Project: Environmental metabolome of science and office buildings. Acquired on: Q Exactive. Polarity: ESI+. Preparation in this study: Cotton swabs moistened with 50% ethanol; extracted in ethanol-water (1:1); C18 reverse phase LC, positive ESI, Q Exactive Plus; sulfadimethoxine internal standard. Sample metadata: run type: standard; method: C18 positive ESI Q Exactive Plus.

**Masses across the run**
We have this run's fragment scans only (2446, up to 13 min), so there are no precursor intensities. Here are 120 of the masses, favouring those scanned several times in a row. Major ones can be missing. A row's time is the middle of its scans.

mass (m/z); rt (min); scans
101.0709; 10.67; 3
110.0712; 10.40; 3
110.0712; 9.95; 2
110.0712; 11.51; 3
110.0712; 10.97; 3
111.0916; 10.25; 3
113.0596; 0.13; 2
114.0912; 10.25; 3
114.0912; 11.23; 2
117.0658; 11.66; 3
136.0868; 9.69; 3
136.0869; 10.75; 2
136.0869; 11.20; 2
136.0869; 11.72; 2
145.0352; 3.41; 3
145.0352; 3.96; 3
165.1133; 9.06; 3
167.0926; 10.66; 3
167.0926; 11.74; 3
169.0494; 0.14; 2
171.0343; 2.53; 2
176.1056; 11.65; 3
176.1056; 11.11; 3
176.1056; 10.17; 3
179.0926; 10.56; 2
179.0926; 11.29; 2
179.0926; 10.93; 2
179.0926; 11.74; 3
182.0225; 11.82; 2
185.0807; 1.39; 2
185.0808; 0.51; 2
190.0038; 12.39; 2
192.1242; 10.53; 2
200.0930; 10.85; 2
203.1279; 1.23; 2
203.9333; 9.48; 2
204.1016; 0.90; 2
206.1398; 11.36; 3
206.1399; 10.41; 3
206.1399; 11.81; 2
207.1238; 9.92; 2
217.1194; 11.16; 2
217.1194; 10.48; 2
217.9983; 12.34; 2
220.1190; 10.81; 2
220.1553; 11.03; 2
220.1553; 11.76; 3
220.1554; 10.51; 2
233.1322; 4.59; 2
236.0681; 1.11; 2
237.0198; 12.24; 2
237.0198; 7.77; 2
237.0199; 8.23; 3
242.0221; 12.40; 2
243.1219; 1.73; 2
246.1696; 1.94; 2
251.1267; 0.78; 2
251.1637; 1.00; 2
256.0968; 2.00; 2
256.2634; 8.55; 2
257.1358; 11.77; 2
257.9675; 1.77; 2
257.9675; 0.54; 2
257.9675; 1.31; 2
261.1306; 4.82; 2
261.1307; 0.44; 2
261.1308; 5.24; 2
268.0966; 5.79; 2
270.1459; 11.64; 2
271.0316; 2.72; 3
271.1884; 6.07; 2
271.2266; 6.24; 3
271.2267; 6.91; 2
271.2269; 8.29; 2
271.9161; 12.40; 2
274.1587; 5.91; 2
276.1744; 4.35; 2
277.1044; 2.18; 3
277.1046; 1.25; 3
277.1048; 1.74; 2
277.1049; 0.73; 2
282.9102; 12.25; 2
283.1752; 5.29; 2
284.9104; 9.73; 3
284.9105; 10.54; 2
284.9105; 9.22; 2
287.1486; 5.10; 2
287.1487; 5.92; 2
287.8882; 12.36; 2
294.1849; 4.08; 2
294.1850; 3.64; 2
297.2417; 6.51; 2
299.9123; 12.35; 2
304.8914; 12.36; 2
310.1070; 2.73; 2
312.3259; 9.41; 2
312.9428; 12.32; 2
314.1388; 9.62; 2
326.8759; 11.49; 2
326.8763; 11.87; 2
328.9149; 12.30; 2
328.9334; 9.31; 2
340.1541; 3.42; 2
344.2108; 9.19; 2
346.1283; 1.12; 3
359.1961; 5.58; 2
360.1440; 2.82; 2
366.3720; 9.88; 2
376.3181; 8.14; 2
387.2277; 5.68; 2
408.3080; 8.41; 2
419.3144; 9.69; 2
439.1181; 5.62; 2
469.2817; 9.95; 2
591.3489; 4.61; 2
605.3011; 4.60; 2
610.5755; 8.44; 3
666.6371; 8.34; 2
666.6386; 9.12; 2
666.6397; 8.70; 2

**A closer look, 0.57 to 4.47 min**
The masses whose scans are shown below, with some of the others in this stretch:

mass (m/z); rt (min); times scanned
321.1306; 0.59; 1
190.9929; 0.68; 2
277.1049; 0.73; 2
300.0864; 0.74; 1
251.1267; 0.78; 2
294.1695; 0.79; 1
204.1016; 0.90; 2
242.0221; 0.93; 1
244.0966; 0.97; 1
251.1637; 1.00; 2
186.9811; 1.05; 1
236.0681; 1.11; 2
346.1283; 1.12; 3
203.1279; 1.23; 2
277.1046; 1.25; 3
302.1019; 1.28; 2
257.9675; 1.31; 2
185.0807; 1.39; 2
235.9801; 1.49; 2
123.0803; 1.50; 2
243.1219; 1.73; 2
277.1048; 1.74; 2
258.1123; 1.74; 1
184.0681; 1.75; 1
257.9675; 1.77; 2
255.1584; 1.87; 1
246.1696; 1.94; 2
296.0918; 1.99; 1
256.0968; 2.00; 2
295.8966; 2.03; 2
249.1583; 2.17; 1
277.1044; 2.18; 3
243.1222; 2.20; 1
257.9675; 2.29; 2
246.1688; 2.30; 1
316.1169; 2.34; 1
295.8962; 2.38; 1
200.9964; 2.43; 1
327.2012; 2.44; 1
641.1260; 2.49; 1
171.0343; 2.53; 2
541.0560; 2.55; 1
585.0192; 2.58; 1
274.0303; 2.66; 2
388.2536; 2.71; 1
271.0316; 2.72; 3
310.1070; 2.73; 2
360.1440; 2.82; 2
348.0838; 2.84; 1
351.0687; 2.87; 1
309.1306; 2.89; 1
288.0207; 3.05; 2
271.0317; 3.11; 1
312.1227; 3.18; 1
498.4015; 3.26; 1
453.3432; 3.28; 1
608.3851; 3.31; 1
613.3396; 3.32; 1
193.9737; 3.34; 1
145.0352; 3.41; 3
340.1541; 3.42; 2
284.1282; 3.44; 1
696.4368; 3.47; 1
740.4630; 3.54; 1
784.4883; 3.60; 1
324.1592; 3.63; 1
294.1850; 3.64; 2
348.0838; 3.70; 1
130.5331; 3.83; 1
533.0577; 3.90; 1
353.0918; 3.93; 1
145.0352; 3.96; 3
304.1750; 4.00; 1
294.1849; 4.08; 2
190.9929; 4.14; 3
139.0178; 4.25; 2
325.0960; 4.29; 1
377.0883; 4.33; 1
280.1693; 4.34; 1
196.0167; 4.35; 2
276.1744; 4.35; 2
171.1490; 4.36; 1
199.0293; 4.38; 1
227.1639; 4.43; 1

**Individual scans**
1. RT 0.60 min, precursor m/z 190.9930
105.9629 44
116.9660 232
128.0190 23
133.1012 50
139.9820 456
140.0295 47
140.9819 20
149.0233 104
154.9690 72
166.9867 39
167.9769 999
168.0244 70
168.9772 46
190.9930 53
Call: Reads as inorganic or metal-containing ion. Estimated probability 0.80.

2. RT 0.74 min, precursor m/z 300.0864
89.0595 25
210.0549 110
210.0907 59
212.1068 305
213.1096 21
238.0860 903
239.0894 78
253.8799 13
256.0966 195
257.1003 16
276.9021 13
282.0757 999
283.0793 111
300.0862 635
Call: C16H14NO5+; most likely C16H13NO5 as [M+H]+. No structure assigned. Estimated probability 0.91.
Fragment ions:
m/z 210.0549 C13H8NO2+ (loss of C3H6O3)
m/z 210.0907 C14H12NO+ (loss of C2H2O4)
m/z 212.1068 C14H14NO+ (loss of C2O4)
m/z 238.0860 C15H12NO2+ (loss of CH2O3)
m/z 256.0966 C15H14NO3+ (loss of CO2)
m/z 282.0757 C16H12NO4+ (loss of H2O)
m/z 300.0862 precursor

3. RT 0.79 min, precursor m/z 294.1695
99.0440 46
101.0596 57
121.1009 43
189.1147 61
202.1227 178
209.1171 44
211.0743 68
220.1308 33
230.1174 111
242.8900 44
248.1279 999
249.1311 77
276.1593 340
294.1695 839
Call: The ion is C16H24NO4+. Estimated probability 0.99.
Fragment ions:
m/z 99.0440 C5H7O2+ (loss of C11H17NO2)
m/z 101.0596 C5H9O2+ (loss of C11H15NO2)
m/z 121.1009 C9H13+ (loss of C7H11NO4)
m/z 202.1227 C13H16NO+ (loss of C3H8O3)
m/z 209.1171 C12H17O3+ (loss of C4H7NO)
m/z 230.1174 C14H16NO2+
m/z 248.1279 C14H18NO3+ (loss of C2H6O)
m/z 276.1593 C16H22NO3+ (loss of H2O)
m/z 294.1695 precursor

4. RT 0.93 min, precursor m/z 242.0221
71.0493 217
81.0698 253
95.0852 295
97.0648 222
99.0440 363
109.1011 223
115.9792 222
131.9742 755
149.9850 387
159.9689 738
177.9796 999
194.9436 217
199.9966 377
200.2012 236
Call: Likely iron adduct ion: FeC7H12N3O3+. Estimated probability 0.71.

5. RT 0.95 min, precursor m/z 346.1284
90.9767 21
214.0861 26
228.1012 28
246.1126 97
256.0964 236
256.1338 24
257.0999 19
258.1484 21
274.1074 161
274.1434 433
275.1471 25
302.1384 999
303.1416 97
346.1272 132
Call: The ion is C18H20NO6+. Estimated probability 0.97.
Fragment ions:
m/z 246.1126 C14H16NO3+ (loss of C4H4O3)
m/z 256.0964 C15H14NO3+ (loss of C3H6O3)
m/z 274.1074 C15H16NO4+ (loss of C3H4O2)
m/z 274.1434 C16H20NO3+ (loss of C2O3)
m/z 302.1384 C17H20NO4+ (loss of CO2)
m/z 346.1272 precursor

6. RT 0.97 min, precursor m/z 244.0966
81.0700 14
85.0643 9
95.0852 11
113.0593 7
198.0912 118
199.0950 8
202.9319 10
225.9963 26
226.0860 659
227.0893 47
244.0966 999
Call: C14H14NO3+; most likely C14H13NO3 as [M+H]+. No structure assigned. Estimated probability 0.95.
Fragment ions:
m/z 198.0912 C13H12NO+ (loss of CH2O2)
m/z 226.0860 C14H12NO2+ (loss of H2O)
m/z 244.0966 precursor
Candidates for C14H13NO3 [M+H]+, with the chance of each:
Pyrenoline B, Cc1cc2cc3c(c(O)c2cn1)C(=O)CCC3O, p=0.10
O=C1C=C2C=CC(O)CC23c2ccoc2CCN13, p=0.05
none of these, p=0.85

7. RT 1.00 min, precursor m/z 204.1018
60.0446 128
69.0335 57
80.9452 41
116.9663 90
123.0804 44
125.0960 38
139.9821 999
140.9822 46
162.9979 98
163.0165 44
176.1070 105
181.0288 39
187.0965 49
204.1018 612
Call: Best ion formula, uncertain: C12H14NO2+. The call may need more than this one scan. Much of the strong signal is not assigned to this ion.

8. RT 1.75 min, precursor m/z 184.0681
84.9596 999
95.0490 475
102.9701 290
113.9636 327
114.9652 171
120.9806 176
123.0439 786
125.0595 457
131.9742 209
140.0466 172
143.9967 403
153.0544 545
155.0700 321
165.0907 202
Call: Best ion formula, uncertain: C9H11O4+. The selected precursor is its M+1 isotope peak.

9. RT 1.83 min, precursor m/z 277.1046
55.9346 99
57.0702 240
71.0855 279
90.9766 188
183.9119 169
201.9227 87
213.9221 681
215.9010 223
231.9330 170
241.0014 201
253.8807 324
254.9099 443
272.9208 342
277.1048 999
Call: Best ion formula, uncertain: C13H18NaO5+. This scan alone may not settle the call. Much of the strong signal is not assigned to this ion.

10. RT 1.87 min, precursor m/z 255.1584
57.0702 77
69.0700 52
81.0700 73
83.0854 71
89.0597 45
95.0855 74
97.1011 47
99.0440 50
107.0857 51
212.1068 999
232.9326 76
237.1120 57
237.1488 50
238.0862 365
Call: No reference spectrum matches. Formula: undetermined. Fragments with one fitting formula: 107.0857 C8H11+, 99.0440 C5H7O2+, 95.0855 C7H11+, 83.0854 C6H11+, 81.0700 C6H9+, 69.0700 C5H9+, 57.0702 C4H9+.

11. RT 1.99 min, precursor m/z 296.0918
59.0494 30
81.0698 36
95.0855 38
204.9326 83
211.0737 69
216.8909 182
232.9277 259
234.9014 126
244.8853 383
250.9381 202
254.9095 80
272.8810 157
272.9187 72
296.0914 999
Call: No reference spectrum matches. Formula: undetermined. Fragments with one fitting formula: 95.0855 C7H11+, 81.0698 C6H9+, 59.0494 C3H7O+.

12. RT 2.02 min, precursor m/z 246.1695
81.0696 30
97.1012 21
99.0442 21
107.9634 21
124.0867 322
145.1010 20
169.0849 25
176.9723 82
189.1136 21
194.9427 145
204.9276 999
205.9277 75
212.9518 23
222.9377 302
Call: The ion is C12H24NO4+. This scan alone may not settle the call. Much of the strong signal is not assigned to this ion.

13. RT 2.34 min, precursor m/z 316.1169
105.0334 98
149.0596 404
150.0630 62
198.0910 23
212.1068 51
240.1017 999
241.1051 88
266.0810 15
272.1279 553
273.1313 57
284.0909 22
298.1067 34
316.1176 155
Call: C17H18NO5+; most likely C17H17NO5 as [M+H]+. No structure assigned. Estimated probability 0.89.
Fragment ions:
m/z 105.0334 C7H5O+
m/z 149.0596 C9H9O2+ (loss of C8H9NO3)
m/z 212.1068 C14H14NO+ (loss of C3H4O4)
m/z 240.1017 C15H14NO2+ (loss of C2H4O3)
m/z 272.1279 C16H18NO3+ (loss of CO2)
m/z 316.1176 precursor

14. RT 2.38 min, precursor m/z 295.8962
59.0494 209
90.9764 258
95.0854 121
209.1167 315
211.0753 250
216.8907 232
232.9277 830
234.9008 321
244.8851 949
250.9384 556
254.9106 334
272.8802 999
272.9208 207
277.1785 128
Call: Reads as inorganic or metal-containing ion. Estimated probability 0.80.

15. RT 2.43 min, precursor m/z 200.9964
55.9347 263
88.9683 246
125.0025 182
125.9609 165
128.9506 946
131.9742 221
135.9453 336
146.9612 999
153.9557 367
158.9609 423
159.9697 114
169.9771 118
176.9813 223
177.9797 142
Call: Reads as inorganic or metal-containing ion. Estimated probability 0.80.

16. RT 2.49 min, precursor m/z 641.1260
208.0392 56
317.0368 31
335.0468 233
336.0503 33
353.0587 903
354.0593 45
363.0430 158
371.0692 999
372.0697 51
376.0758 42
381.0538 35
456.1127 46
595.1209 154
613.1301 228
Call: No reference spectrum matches. Formula: undetermined. Mass differences fit CO to 613.1301, CH2O2 to 595.1209.

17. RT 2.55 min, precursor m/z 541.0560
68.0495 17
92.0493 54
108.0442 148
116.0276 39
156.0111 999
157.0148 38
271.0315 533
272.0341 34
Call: The ion at 271.0315 would be the monomer if this is a proton-bound dimer. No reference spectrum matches. Formula: undetermined. Fragments with one fitting formula: 108.0442 C6H6NO+, 92.0493 C6H6N+.

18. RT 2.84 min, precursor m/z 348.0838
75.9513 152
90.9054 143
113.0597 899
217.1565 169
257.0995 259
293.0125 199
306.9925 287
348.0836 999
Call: The ion is C18H15NNaO5+. Another ion of the same compound would help confirm this.

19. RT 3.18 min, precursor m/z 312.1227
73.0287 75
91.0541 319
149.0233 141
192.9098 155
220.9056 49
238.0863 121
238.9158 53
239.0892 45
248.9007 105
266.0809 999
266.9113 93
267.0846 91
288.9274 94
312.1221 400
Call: C18H18NO4+; most likely C18H17NO4 as [M+H]+. No structure assigned. Estimated probability 0.84.
Fragment ions:
m/z 73.0287 C3H5O2+
m/z 91.0541 C7H7+
m/z 149.0233 C8H5O3+ (loss of C10H13NO)
m/z 238.0863 C15H12NO2+ (loss of C3H6O2)
m/z 266.0809 C16H12NO3+ (loss of C2H6O)
m/z 312.1221 precursor

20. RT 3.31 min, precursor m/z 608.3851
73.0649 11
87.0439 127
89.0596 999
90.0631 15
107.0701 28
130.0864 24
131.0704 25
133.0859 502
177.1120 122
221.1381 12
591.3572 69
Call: Level 3: C26H54O14 | [M+NH4]+ | HO-PEG13-OH or isomer | C(COCCOCCOCCOCCOCCOCCOCCOCCOCCOCCO)OCCOCCO.
Fragment ions:
m/z 73.0649 C4H9O+
m/z 87.0439 C4H7O2+
m/z 89.0596 C4H9O2+
m/z 133.0859 C6H13O3+
m/z 177.1120 C8H17O4+
m/z 221.1381 C10H21O5+

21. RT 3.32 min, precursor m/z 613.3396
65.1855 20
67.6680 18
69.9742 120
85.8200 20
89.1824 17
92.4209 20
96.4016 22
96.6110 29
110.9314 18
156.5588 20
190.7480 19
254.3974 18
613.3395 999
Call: Elutes with scan 20, and the two masses fit one molecule, C26H54O14, as [M+NH4]+ there and [M+Na]+ here. That would make the ion C26H54NaO14+.

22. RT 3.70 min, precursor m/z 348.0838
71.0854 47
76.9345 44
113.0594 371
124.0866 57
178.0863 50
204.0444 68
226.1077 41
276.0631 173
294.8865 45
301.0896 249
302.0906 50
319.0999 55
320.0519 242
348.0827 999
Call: C18H15NNaO5+; most likely C18H15NO5 as [M+Na]+. No structure assigned. Another ion of the same compound would help confirm this. Estimated probability 0.74.
Fragment ions:
m/z 113.0594 C6H9O2+
m/z 178.0863 C10H12NO2+ (loss of C8H3NaO3)
m/z 276.0631 C15H11NNaO3+ (loss of C3H4O2)
m/z 320.0519 C16H11NNaO5+ (loss of C2H4)
m/z 348.0827 precursor

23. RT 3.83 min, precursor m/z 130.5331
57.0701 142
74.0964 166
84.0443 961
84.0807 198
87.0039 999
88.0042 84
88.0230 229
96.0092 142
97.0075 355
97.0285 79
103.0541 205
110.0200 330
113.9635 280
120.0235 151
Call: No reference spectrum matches. Formula: undetermined.

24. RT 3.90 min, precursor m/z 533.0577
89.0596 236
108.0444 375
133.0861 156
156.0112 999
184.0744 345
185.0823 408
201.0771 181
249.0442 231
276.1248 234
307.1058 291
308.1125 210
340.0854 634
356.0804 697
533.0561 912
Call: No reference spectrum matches. Formula: undetermined. Fragments with one fitting formula: 133.0861 C6H13O3+, 108.0444 C6H6NO+, 89.0596 C4H9O2+. Commonly read as 133.0861 (polyethylene glycol unit), 89.0596 (polyethylene glycol unit), though other structures fit.

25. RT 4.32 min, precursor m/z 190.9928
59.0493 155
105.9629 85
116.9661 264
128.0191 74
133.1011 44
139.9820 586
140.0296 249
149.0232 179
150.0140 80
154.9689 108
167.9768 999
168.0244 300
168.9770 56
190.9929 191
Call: Reads as inorganic or metal-containing ion. Estimated probability 0.80.

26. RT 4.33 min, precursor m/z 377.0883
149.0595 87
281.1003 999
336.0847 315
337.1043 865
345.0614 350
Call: C14H18N4NaO5S+; most likely C14H18N4O5S as [M+Na]+. No structure assigned. Another ion of the same compound would help confirm this. Estimated probability 0.90.
Fragment ions:
m/z 149.0595 C9H9O2+
m/z 281.1003 C13H14N4NaO2+ (loss of CH4O3S)
m/z 345.0614 C13H14N4NaO4S+ (loss of CH4O)

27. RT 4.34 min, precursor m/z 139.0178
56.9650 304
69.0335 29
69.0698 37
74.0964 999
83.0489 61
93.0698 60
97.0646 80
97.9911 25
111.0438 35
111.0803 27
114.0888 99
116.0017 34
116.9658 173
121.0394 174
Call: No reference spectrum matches. Formula: undetermined.

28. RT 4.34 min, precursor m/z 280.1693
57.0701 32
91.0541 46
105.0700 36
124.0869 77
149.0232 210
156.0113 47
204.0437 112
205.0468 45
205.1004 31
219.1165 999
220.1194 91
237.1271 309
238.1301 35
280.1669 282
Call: Best ion formula, uncertain: C19H22NO+. Estimated probability 0.51.
Fragment ions:
m/z 91.0541 C7H7+ (loss of C12H15NO)
m/z 219.1165 C17H15+ (loss of C2H7NO)
m/z 237.1271 C17H17O+ (loss of C2H5N)
m/z 280.1669 precursor

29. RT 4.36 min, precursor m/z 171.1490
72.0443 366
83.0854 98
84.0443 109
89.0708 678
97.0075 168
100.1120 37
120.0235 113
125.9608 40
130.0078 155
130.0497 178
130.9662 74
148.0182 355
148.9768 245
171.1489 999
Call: [M+H]+ of C9H18N2O; a weak lead is 3-Cyclohexyl-1,1-dimethylurea, CN(C)C(=O)NC1CCCCC1 or something close to it.

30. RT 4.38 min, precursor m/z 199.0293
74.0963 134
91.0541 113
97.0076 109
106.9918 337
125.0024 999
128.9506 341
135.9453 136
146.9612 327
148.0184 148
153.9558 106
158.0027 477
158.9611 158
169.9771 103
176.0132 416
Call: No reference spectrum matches. Formula: undetermined.

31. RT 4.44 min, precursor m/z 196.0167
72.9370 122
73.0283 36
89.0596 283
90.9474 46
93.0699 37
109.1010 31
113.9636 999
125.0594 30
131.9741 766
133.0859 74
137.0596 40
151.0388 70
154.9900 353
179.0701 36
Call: Likely iron adduct ion: FeC6H10N3O+. Estimated probability 0.73.

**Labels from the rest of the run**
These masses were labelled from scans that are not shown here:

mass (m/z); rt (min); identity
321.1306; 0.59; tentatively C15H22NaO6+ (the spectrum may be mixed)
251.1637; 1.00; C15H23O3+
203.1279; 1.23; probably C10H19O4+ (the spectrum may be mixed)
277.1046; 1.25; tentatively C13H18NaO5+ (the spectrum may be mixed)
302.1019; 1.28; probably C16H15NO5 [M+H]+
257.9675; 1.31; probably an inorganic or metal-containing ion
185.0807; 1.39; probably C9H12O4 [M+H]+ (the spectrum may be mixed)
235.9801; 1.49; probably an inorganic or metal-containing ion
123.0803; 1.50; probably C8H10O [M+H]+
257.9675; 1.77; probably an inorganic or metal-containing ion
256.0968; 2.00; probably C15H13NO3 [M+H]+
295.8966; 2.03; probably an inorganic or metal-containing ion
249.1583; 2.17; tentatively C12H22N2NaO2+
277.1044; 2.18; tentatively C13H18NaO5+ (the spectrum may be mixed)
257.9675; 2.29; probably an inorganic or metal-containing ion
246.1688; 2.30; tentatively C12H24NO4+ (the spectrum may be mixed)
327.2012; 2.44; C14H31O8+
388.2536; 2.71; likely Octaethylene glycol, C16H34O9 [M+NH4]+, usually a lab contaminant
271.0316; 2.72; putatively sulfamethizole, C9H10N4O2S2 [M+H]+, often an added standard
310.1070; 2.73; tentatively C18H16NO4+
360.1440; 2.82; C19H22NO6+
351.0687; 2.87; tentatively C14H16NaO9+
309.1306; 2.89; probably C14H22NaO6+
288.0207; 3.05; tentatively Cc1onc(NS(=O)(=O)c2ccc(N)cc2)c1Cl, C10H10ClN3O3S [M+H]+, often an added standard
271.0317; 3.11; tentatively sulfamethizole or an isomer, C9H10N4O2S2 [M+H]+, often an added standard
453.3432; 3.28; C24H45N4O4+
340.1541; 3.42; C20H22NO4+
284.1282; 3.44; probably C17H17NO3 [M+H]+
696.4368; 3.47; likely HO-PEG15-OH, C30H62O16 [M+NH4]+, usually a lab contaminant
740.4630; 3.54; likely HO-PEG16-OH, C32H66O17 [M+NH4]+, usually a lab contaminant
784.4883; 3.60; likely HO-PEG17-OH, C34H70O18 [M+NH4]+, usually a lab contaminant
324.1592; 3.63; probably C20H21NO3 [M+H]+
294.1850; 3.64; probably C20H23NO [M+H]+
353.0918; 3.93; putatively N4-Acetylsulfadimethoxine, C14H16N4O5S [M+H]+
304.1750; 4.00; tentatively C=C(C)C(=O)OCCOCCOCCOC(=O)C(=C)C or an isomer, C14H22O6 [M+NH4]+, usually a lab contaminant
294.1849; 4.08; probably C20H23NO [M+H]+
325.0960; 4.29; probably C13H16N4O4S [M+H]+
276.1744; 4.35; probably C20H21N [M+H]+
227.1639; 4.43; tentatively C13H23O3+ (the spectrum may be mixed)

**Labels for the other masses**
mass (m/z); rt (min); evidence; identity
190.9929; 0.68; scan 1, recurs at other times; probably an inorganic or metal-containing ion (perhaps background, or a peak's tail)
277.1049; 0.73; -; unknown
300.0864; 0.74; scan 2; probably C16H13NO5 [M+H]+
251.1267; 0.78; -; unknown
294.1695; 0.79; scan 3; C16H24NO4+
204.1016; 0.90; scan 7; tentatively C12H14NO2+ (the spectrum may be mixed)
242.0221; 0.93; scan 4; probably an iron adduct ion
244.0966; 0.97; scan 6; probably C14H13NO3 [M+H]+
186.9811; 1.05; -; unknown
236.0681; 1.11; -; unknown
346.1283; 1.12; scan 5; C18H20NO6+
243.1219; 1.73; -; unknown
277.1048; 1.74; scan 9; tentatively C13H18NaO5+ (the spectrum may be mixed)
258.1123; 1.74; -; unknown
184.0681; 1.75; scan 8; perhaps an isotope peak of C9H11O4+
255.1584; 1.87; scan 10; unknown
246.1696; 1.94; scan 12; probably C12H24NO4+ (the spectrum may be mixed)
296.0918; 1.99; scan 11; unknown
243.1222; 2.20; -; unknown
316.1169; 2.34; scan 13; probably C17H17NO5 [M+H]+
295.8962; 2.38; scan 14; probably an inorganic or metal-containing ion
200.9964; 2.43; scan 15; probably an inorganic or metal-containing ion
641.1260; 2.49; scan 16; unknown
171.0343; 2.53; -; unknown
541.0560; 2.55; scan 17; unknown
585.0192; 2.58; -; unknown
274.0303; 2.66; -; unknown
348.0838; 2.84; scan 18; probably C18H15NNaO5+
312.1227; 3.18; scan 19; probably C18H17NO4 [M+H]+
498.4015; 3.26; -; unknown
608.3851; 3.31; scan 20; tentatively HO-PEG13-OH or an isomer, C26H54O14 [M+NH4]+, usually a lab contaminant
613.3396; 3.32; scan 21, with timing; probably [M+Na]+ of the molecule that gives 608.3851 (tentatively HO-PEG13-OH or an isomer), usually a lab contaminant
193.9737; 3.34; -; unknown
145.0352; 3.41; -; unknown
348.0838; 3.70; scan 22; probably C18H15NO5 [M+Na]+
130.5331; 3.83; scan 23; unknown
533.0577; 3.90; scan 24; unknown
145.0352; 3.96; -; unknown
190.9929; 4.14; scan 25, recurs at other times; probably an inorganic or metal-containing ion (perhaps background, or a peak's tail)
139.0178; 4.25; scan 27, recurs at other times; unknown (perhaps background, or a peak's tail)
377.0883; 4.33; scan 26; probably C14H18N4O5S [M+Na]+
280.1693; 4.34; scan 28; tentatively C19H22NO+
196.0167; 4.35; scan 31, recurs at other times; probably an iron adduct ion (perhaps background, or a peak's tail)
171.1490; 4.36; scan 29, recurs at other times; tentatively 3-Cyclohexyl-1,1-dimethylurea or an isomer, C9H18N2O [M+H]+ (perhaps background, or a peak's tail)
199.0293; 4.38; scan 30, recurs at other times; unknown (perhaps background, or a peak's tail)

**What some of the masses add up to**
- At 3.31 min, 2 masses probably come from one molecule, tentatively HO-PEG13-OH or an isomer (C26H54O14), usually a lab contaminant: 608.3851 [M+NH4]+ and 613.3396 [M+Na]+.